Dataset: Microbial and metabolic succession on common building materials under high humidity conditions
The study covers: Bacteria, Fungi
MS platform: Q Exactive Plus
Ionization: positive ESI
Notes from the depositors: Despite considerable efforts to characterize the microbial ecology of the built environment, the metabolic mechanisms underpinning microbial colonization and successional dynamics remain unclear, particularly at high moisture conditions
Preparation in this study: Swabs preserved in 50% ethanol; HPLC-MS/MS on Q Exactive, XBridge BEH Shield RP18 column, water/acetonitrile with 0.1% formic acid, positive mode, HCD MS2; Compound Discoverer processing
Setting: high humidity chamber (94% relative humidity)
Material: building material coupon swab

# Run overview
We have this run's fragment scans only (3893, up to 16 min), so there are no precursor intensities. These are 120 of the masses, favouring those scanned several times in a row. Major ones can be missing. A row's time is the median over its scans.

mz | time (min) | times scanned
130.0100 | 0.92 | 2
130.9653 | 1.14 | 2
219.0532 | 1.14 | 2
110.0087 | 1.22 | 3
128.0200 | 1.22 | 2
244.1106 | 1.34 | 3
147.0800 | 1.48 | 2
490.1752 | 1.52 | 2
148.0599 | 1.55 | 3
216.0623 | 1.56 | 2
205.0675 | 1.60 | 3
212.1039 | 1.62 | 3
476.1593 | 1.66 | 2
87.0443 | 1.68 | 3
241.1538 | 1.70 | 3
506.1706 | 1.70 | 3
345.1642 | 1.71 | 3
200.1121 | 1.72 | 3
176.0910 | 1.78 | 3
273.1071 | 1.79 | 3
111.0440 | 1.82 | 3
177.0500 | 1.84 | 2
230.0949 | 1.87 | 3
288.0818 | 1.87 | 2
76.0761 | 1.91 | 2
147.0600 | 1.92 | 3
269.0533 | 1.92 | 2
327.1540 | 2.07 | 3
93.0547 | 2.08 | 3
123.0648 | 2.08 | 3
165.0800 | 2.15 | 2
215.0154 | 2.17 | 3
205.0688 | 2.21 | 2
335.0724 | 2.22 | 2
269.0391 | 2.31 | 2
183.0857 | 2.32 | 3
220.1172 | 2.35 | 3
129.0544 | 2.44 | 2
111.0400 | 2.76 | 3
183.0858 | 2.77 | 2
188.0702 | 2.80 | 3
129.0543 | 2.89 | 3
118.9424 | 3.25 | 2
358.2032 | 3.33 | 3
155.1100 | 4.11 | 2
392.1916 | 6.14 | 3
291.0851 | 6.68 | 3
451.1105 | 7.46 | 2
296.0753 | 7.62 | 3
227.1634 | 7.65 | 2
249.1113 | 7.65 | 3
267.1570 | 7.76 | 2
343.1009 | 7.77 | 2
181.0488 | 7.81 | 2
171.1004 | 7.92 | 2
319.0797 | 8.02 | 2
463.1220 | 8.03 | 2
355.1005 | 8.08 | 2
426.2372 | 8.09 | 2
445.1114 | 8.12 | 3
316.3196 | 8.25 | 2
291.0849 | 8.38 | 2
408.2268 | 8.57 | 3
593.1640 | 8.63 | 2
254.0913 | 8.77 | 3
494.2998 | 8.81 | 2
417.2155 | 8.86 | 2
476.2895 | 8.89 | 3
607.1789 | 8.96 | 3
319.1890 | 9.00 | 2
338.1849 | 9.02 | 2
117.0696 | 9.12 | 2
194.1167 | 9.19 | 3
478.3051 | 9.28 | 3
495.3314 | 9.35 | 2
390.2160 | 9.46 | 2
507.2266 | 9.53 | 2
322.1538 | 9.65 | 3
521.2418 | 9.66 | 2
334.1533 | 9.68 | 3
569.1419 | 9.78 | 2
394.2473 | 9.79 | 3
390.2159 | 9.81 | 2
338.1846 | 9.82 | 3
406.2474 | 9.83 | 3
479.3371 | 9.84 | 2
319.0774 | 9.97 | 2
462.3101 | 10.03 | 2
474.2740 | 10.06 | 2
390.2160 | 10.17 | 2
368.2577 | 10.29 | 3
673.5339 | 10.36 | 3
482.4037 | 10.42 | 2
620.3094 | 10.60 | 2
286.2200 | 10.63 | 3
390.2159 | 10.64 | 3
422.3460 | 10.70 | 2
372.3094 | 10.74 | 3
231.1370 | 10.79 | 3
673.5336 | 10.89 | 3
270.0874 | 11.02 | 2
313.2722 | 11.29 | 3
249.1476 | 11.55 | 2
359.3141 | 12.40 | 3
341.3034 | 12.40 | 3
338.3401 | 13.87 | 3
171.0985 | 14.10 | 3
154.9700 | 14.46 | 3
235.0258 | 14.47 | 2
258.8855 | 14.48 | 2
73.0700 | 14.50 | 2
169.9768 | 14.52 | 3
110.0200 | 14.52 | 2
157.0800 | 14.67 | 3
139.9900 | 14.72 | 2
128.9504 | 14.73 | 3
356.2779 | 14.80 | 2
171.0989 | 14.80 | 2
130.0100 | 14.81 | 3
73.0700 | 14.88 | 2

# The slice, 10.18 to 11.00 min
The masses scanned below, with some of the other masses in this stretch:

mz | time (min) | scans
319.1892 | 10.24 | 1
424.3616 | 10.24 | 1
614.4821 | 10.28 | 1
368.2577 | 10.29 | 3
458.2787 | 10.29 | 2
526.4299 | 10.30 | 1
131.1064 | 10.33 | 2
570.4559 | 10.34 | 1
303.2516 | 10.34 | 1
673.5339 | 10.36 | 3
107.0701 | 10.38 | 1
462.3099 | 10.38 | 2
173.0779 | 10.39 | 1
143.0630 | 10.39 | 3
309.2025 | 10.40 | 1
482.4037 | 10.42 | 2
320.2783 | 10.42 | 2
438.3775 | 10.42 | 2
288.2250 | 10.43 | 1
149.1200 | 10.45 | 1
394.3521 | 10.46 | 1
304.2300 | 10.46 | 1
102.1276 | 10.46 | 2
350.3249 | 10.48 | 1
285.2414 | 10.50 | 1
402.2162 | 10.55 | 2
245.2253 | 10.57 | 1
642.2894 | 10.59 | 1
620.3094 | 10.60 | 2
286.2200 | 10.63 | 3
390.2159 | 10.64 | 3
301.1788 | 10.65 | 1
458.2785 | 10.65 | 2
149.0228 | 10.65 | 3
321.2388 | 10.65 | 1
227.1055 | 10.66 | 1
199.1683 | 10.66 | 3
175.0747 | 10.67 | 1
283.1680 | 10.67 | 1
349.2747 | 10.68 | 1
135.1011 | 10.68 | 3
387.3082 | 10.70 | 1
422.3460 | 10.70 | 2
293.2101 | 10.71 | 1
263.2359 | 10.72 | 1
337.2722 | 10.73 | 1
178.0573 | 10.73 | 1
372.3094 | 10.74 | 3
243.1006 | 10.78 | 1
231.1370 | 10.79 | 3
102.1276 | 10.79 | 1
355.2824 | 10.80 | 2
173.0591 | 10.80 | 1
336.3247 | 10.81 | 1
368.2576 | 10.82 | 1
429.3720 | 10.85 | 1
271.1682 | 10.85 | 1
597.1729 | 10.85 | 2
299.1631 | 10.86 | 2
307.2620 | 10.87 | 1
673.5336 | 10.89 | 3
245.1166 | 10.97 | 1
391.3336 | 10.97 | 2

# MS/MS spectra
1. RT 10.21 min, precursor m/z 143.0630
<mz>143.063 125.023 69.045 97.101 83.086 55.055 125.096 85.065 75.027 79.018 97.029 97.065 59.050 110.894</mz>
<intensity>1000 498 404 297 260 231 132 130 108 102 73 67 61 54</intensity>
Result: Best ion formula, uncertain: C6H11N2S+. The call may need more than this one scan.

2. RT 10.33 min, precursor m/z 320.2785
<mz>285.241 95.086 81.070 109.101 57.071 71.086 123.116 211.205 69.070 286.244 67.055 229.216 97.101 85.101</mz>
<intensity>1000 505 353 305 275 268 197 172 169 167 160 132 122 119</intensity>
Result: C17H38NO4+; most likely C17H34O4 as [M+NH4]+. No structure assigned.
Peaks:
- 285.241: C17H33O3+ loss of H2O + NH3
- 229.216: C14H29O2+ loss of C3H9NO2
- 211.205: C14H27O+
- 123.116: C9H15+
- 109.101: C8H13+
- 97.101: C7H13+
- 95.086: C7H11+
- 85.101: C6H13+
- 81.070: C6H9+
- 71.086: C5H11+
- 69.070: C5H9+
- 67.055: C5H7+
- 57.071: C4H9+

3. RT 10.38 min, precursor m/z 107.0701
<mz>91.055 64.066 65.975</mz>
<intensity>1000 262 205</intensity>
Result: Best ion formula, uncertain: C4H11O3+. Much of the strong signal is not assigned to this ion.

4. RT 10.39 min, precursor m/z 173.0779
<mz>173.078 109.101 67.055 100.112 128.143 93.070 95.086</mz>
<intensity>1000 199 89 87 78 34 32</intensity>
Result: Composition C6H14NaO4+; not identified further. Another ion of the same compound would help confirm this.

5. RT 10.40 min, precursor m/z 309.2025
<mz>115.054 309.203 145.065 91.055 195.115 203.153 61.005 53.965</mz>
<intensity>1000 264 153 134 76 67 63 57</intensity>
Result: Best ion formula, uncertain: C16H30NaO4+.
Peaks:
- 309.203: C16H30NaO4+ (precursor)
- 115.054: C9H7+
- 91.055: C7H7+

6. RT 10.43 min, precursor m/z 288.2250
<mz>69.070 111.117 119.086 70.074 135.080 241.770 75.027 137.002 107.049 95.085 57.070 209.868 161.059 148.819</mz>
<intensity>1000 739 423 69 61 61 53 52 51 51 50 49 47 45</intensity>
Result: Fragments with one fitting formula: 69.070 C5H9+.

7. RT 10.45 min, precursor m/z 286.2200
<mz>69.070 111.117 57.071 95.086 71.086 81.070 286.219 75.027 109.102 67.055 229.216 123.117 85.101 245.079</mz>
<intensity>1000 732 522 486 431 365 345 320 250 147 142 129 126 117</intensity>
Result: Fragments with one fitting formula: 123.117 C9H15+, 111.117 C8H15+, 109.102 C8H13+, 95.086 C7H11+, 85.101 C6H13+, 81.070 C6H9+, 71.086 C5H11+, 69.070 C5H9+, 67.055 C5H7+, 57.071 C4H9+. Tentative formulas, best first: C16H32NOS+, score 0.40.

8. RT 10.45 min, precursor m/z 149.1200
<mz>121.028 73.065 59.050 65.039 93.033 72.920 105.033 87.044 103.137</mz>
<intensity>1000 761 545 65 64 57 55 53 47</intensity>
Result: No annotation.

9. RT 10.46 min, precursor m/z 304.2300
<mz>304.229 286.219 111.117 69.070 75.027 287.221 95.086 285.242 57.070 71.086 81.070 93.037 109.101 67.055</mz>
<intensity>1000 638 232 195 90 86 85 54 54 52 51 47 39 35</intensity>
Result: Fragments with one fitting formula: 111.117 C8H15+, 95.086 C7H11+, 81.070 C6H9+, 71.086 C5H11+, 69.070 C5H9+, 67.055 C5H7+, 57.070 C4H9+. Tentative formulas, best first: C16H34NO2S+, score 0.23.

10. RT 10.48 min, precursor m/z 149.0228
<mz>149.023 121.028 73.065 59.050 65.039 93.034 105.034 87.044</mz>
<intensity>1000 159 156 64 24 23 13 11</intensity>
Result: Composition C8H5O3+; not identified further. Possibly formed in the source.

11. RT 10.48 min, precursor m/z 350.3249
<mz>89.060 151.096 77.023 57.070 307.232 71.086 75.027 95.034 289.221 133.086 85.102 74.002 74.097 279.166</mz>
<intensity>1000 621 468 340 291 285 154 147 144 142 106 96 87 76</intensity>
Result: Tentatively 2-[2-(2-tridecoxyethoxy)ethoxy]ethanol, CCCCCCCCCCCCCOCCOCCOCCO or a related isomer (C19H40O4, [M+NH4]+).
Peaks:
- 151.096: C6H15O4+
- 95.034: C2H7O4+
- 85.102: C6H13+
- 77.023: C2H5O3+
- 71.086: C5H11+
- 57.070: C4H9+

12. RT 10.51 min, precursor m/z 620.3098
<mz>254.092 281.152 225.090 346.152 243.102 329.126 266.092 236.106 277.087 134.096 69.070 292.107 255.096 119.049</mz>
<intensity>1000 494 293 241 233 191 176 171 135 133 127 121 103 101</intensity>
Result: Tentatively C=CC(C)(C)c1[nH]c2ccccc2c1C=C1NC(=O)C2(CC(C)C=CC2C=Cc2c(O)cc(CC=C(C)C)c(O)c2C=O)NC1=O or a related isomer (C38H41N3O5, [M+H]+). Class: Prenol lipids.
Structure candidates for C38H41N3O5 [M+H]+, most likely first:
- C=CC(C)(C)c1[nH]c2ccccc2c1C=C1NC(=O)C2(CC(C)C=CC2C=Cc2c(O)cc(CC=C(C)C)c(O)c2C=O)NC1=O: 25%
- C=CC(C)(C)c1[nH]c2ccccc2c1C=C1NC(=O)C2(CC(C=Cc3c(O)cc(CC=C(C)C)c(O)c3C=O)C=CC2C)NC1=O: 11%
- none of these: 64%
Peaks:
- 346.152: C18H22N2O5+•
- 329.126: C18H19NO5+•
- 292.107: C17H14N3O2+
- 281.152: C19H21O2+
- 277.087: C18H13O3+
- 266.092: C15H12N3O2+
- 254.092: C14H12N3O2+
- 243.102: C15H15O3+
- 236.106: C16H14NO+
- 225.090: C15H13O2+
- 134.096: C9H12N+
- 119.049: C8H7O+
- 69.070: C5H9+

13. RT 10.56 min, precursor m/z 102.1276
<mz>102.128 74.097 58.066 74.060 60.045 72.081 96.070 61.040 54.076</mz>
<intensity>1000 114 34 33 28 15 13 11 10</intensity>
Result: Likely Triethylamine, CCN(CC)CC (C6H15N, [M+H]+). Class: Organonitrogen compounds.
Structure candidates for C6H15N [M+H]+, most likely first:
- Triethylamine, CCN(CC)CC: 80%
- none of these: 20%
Peaks:
- 102.128: C6H16N+ (precursor)
- 74.097: C4H12N+ loss of C2H4
- 72.081: C4H10N+ loss of C2H6
- 58.066: C3H8N+ loss of C3H8

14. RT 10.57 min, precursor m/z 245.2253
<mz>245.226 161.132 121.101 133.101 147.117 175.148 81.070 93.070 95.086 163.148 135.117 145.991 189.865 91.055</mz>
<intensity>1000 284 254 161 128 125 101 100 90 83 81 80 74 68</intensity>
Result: Composition C18H29+; not identified further.
Peaks:
- 245.226: C18H29+ (precursor)
- 175.148: C13H19+ loss of C5H10
- 163.148: C12H19+ loss of C6H10
- 161.132: C12H17+ loss of C6H12
- 147.117: C11H15+ loss of C7H14
- 135.117: C10H15+
- 133.101: C10H13+
- 121.101: C9H13+
- 95.086: C7H11+
- 93.070: C7H9+
- 91.055: C7H7+
- 81.070: C6H9+

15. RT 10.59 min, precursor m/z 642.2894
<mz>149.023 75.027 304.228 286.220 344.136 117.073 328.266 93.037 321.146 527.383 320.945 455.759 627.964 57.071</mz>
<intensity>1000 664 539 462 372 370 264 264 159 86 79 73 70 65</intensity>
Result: Comes out with scan 12, and together they fit one molecule, C38H41N3O5, as [M+H]+ there and [M+Na]+ here. So this ion is probably C38H41N3NaO5+.
Peaks:
- 344.136: C19H19N3NaO2+
- 321.146: C19H22NaO3+
- 304.228: C19H30NO2+
- 149.023: C8H5O3+
- 57.071: C4H9+

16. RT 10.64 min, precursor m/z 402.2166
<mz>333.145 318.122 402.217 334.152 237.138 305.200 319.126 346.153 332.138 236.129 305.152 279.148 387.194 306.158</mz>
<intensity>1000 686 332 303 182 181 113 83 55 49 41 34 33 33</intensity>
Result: C25H28N3O2+; most likely C25H27N3O2 as [M+H]+. No structure assigned.
Peaks:
- 402.217: C25H28N3O2+ (precursor)
- 346.153: C21H20N3O2+ loss of C4H8
- 333.145: C20H19N3O2+•
- 332.138: C20H18N3O2+ loss of C5H10
- 318.122: C19H16N3O2+ loss of C6H12
- 305.200: C21H25N2+ loss of C4H3NO2
- 237.138: C16H17N2+

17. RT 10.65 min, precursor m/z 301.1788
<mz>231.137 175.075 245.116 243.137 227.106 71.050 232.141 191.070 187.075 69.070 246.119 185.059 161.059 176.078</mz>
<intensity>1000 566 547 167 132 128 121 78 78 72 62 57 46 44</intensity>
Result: Composition C19H25O3+; not identified further.
Peaks:
- 245.116: C15H17O3+ loss of C4H8
- 243.137: C16H19O2+ loss of C3H6O
- 231.137: C15H19O2+ loss of C4H6O
- 227.106: C15H15O2+ loss of C4H10O
- 191.070: C11H11O3+
- 187.075: C12H11O2+
- 185.059: C12H9O2+
- 175.075: C11H11O2+
- 161.059: C10H9O2+
- 71.050: C4H7O+
- 69.070: C5H9+

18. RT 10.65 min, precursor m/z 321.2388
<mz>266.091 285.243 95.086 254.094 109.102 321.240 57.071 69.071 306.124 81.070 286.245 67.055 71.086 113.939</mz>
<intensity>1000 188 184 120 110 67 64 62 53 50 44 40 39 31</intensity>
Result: Composition C18H34NaO3+; not identified further. Another ion of the same compound would help confirm this. Much of the strong signal is not assigned to this ion.

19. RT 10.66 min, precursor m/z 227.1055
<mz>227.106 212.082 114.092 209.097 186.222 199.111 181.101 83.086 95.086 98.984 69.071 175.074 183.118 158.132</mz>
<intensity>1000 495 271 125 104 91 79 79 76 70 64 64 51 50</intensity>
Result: Composition C15H15O2+; not identified further.
Peaks:
- 227.106: C15H15O2+ (precursor)
- 212.082: C14H12O2+•
- 209.097: C15H13O+ loss of H2O
- 199.111: C14H15O+ loss of CO
- 181.101: C14H13+ loss of CH2O2
- 175.074: C11H11O2+ loss of C4H4
- 95.086: C7H11+
- 69.071: C5H9+

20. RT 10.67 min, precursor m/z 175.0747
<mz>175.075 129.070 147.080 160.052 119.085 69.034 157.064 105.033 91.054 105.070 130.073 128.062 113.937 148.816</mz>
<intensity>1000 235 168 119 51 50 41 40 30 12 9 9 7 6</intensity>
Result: Composition C11H11O2+; not identified further.
Peaks:
- 175.075: C11H11O2+ (precursor)
- 160.052: C10H8O2+•
- 157.064: C11H9O+ loss of H2O
- 147.080: C10H11O+ loss of CO
- 129.070: C10H9+ loss of CH2O2
- 119.085: C9H11+ loss of C2O2
- 105.070: C8H9+ loss of C3H2O2
- 105.033: C7H5O+ loss of C4H6O
- 91.054: C7H7+ loss of C4H4O2
- 69.034: C4H5O+

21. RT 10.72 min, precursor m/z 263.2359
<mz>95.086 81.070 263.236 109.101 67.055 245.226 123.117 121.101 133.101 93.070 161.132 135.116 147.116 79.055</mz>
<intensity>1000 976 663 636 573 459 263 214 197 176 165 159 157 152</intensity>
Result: Composition C18H31O+; not identified further. Class: Fatty Acyls.
Peaks:
- 263.236: C18H31O+ (precursor)
- 245.226: C18H29+ loss of H2O
- 161.132: C12H17+
- 147.116: C11H15+
- 135.116: C10H15+
- 133.101: C10H13+
- 123.117: C9H15+
- 121.101: C9H13+
- 109.101: C8H13+
- 95.086: C7H11+
- 93.070: C7H9+
- 81.070: C6H9+
- 79.055: C6H7+
- 67.055: C5H7+

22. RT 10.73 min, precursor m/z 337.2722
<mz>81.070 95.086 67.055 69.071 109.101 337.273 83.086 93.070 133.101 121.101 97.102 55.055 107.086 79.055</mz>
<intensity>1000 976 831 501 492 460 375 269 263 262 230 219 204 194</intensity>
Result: Composition C21H37O3+; not identified further.
Peaks:
- 337.273: C21H37O3+ (precursor)
- 133.101: C10H13+
- 121.101: C9H13+
- 109.101: C8H13+
- 107.086: C8H11+
- 97.102: C7H13+
- 95.086: C7H11+
- 93.070: C7H9+
- 83.086: C6H11+
- 81.070: C6H9+
- 79.055: C6H7+
- 69.071: C5H9+
- 67.055: C5H7+
- 55.055: C4H7+

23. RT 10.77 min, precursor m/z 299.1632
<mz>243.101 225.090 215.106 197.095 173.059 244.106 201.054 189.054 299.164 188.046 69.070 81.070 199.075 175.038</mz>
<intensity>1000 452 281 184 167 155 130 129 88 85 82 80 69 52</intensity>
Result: Composition C19H23O3+; not identified further.
Structure candidates for C19H22O3 [M+H]+, most likely first:
- Auroglaucin, CC=CC=CC=Cc1c(O)cc(CC=C(C)C)c(O)c1C=O: 33%
- CCCC=C1OC1=Cc1ccc(CC=C(C)C)c(O)c1C=O: 4%
- none of these: 63%
Peaks:
- 299.164: C19H23O3+ (precursor)
- 243.101: C15H15O3+ loss of C4H8
- 225.090: C15H13O2+ loss of C4H10O
- 215.106: C14H15O2+ loss of C5H8O
- 201.054: C12H9O3+ loss of C7H14
- 199.075: C13H11O2+
- 197.095: C14H13O+
- 189.054: C11H9O3+
- 175.038: C10H7O3+
- 173.059: C11H9O2+
- 81.070: C6H9+
- 69.070: C5H9+

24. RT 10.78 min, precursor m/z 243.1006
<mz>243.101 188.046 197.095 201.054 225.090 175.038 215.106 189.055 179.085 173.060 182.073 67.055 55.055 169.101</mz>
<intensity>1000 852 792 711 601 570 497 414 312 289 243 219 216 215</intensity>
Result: Composition C15H15O3+; not identified further.
Peaks:
- 243.101: C15H15O3+ (precursor)
- 225.090: C15H13O2+ loss of H2O
- 215.106: C14H15O2+ loss of CO
- 201.054: C12H9O3+ loss of C3H6
- 197.095: C14H13O+ loss of CH2O2
- 189.055: C11H9O3+ loss of C4H6
- 188.046: C11H8O3+•
- 182.073: C13H10O+•
- 179.085: C14H11+ loss of CH2O2 + H2O
- 175.038: C10H7O3+ loss of C5H8
- 173.060: C11H9O2+ loss of C4H6O
- 169.101: C13H13+ loss of C2H2O3
- 67.055: C5H7+
- 55.055: C4H7+

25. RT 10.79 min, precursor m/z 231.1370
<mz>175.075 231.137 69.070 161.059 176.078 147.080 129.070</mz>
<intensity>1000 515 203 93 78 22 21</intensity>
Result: C15H19O2+; most likely C15H18O2 as [M+H]+. No structure assigned.
Peaks:
- 231.137: C15H19O2+ (precursor)
- 175.075: C11H11O2+ loss of C4H8
- 161.059: C10H9O2+ loss of C5H10
- 69.070: C5H9+

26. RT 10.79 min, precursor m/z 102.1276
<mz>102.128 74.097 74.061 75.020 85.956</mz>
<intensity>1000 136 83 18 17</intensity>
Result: C6H16N+; most likely C6H15N as [M+H]+. No structure assigned. Class: Organonitrogen compounds.
Structure candidates for C6H15N [M+H]+, most likely first:
- Triethylamine, CCN(CC)CC: 46%
- hexylamine, CCCCCCN: 10%
- butan-2-yl-methanidyl-methylazanium, [CH2-][NH+](C)C(C)CC: 3%
- none of these: 41%
Peaks:
- 102.128: C6H16N+ (precursor)
- 74.097: C4H12N+ loss of C2H4

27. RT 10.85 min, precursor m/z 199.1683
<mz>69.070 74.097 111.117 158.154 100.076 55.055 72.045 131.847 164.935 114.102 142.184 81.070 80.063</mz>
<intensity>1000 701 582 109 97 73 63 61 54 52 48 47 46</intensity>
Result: C12H23O2+; most likely C12H22O2 as [M+H]+. No structure assigned.
Peaks:
- 111.117: C8H15+ loss of C4H8O2
- 81.070: C6H9+
- 69.070: C5H9+
- 55.055: C4H7+

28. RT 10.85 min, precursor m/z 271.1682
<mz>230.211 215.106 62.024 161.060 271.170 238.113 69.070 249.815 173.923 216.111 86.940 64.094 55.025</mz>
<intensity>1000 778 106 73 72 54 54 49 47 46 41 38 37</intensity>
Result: Composition C18H23O2+; not identified further. Much of the strong signal is not assigned to this ion.

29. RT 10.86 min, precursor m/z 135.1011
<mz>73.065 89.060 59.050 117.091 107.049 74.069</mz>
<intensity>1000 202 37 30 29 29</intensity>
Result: Composition C6H15O3+; not identified further.
Peaks:
- 89.060: C4H9O2+ loss of C2H6O
- 73.065: C4H9O+ loss of C2H6O2

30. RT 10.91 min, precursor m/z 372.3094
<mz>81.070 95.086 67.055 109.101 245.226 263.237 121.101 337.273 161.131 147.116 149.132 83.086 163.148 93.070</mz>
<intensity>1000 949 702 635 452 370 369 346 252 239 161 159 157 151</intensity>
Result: [M+NH4]+ of C21H38O4. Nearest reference: MG 18:2; the fit is partial. Double-bond position and branching are not determined. (monoacylglycerol).
Peaks:
- 337.273: C21H37O3+ loss of H2O + NH3
- 263.237: C18H31O+
- 245.226: C18H29+
- 163.148: C12H19+
- 149.132: C11H17+
- 147.116: C11H15+
- 121.101: C9H13+
- 109.101: C8H13+
- 95.086: C7H11+
- 93.070: C7H9+
- 83.086: C6H11+
- 81.070: C6H9+

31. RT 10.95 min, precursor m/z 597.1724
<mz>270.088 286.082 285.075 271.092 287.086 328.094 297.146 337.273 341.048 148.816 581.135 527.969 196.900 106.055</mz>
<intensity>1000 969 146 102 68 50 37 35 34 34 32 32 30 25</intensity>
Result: Best ion formula, uncertain: C34H29O10+.
Peaks:
- 286.082: C16H14O5+•
- 285.075: C16H13O5+
- 270.088: C16H14O4+•

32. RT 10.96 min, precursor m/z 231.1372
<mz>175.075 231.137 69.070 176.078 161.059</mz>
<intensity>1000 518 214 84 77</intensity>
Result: Composition C15H19O2+; not identified further.
Peaks:
- 231.137: C15H19O2+ (precursor)
- 175.075: C11H11O2+ loss of C4H8
- 161.059: C10H9O2+ loss of C5H10
- 69.070: C5H9+

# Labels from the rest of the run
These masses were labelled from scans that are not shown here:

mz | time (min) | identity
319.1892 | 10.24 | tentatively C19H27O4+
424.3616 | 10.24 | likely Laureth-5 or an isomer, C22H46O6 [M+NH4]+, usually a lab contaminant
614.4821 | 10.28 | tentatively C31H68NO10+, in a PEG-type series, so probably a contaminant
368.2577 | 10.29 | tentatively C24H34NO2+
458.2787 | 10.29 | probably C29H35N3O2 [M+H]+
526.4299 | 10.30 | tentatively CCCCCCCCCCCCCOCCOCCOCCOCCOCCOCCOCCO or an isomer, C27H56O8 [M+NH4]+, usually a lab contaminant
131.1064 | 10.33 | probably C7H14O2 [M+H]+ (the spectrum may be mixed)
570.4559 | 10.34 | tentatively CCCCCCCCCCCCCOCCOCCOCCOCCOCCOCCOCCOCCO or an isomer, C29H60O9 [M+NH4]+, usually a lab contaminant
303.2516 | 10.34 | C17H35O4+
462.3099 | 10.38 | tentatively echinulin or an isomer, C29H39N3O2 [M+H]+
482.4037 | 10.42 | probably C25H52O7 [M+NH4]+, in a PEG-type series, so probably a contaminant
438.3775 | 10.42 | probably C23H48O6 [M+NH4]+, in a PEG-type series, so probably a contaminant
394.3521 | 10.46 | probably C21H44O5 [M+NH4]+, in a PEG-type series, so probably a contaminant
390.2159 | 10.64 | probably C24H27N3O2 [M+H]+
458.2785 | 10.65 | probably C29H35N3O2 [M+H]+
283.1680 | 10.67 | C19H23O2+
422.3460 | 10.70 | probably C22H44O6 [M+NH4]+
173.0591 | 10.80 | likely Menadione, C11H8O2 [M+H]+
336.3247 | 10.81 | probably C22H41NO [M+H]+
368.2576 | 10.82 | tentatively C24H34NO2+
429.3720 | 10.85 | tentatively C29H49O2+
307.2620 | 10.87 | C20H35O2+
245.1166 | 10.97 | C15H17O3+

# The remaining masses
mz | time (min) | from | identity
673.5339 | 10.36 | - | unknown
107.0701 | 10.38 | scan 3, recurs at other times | tentatively C4H11O3+ (the spectrum may be mixed) (perhaps background, or a peak's tail)
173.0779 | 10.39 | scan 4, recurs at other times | probably C6H14NaO4+ (perhaps background, or a peak's tail)
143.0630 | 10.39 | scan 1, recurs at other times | tentatively C6H11N2S+ (perhaps background, or a peak's tail)
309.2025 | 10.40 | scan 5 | tentatively C16H30NaO4+
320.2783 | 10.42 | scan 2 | probably C17H34O4 [M+NH4]+
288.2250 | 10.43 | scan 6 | unknown
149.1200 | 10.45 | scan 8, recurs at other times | unknown (perhaps background, or a peak's tail)
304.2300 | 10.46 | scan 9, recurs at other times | unknown (perhaps background, or a peak's tail)
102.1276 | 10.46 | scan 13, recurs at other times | likely Triethylamine, C6H15N [M+H]+, usually a lab contaminant (perhaps background, or a peak's tail)
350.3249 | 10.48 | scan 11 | tentatively 2-[2-(2-tridecoxyethoxy)ethoxy]ethanol or an isomer, C19H40O4 [M+NH4]+, usually a lab contaminant
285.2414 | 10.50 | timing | probably [M+H-H2O]+ of the molecule that gives 320.2783 (C17H34O4)
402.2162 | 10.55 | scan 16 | probably C25H27N3O2 [M+H]+
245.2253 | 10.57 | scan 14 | C18H29+
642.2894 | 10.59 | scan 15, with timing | probably [M+Na]+ of the molecule that gives 620.3094 (C38H41N3O5)
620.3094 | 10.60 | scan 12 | tentatively C=CC(C)(C)c1[nH]c2ccccc2c1C=C1NC(=O)C2(CC(C)C=CC2C=Cc2c(O)cc(CC=C(C)C)c(O)c2C=O)NC1=O or an isomer, C38H41N3O5 [M+H]+
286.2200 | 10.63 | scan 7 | unknown
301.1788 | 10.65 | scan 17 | C19H25O3+
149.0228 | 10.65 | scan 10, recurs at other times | probably C8H5O3+ (perhaps background, or a peak's tail)
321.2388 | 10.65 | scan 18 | probably C18H34NaO3+ (the spectrum may be mixed)
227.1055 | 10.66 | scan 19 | C15H15O2+
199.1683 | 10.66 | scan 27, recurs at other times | probably C12H22O2 [M+H]+ (perhaps background, or a peak's tail)
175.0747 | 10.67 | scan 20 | C11H11O2+
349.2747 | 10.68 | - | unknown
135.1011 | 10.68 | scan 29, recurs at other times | C6H15O3+ (perhaps background, or a peak's tail)
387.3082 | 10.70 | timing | probably [M+H-H2O]+ of the molecule that gives 422.3460 (C22H44O6)
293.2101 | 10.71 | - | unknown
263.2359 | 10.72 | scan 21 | C18H31O+
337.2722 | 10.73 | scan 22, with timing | probably [M+H-H2O]+ of the molecule that gives 372.3094 (tentatively MG 18:2 or an isomer)
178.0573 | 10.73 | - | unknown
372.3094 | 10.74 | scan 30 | tentatively MG 18:2 or an isomer, C21H38O4 [M+NH4]+
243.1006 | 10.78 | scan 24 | C15H15O3+
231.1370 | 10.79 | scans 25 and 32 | probably C15H18O2 [M+H]+
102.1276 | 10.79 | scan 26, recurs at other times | probably C6H15N [M+H]+ (perhaps background, or a peak's tail)
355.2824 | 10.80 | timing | probably [M+H]+ of the molecule that gives 372.3094 (tentatively MG 18:2 or an isomer)
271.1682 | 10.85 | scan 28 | probably C18H23O2+ (the spectrum may be mixed)
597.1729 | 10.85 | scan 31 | tentatively C34H29O10+
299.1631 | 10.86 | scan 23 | C19H23O3+
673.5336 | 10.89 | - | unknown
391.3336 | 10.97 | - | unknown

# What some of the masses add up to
- At 10.42 min, 2 masses probably come from one molecule, C17H34O4: 320.2783 [M+NH4]+ and 285.2414 [M+H-H2O]+.
- At 10.60 min, 2 masses probably come from one molecule, tentatively C=CC(C)(C)c1[nH]c2ccccc2c1C=C1NC(=O)C2(CC(C)C=CC2C=Cc2c(O)cc(CC=C(C)C)c(O)c2C=O)NC1=O or an isomer (C38H41N3O5): 620.3094 [M+H]+ and 642.2894 [M+Na]+.
- At 10.70 min, 2 masses probably come from one molecule, C22H44O6: 422.3460 [M+NH4]+ and 387.3082 [M+H-H2O]+.
- At 10.74 min, 3 masses probably come from one molecule, tentatively MG 18:2 or an isomer (C21H38O4): 372.3094 [M+NH4]+, 355.2824 [M+H]+ and 337.2722 [M+H-H2O]+.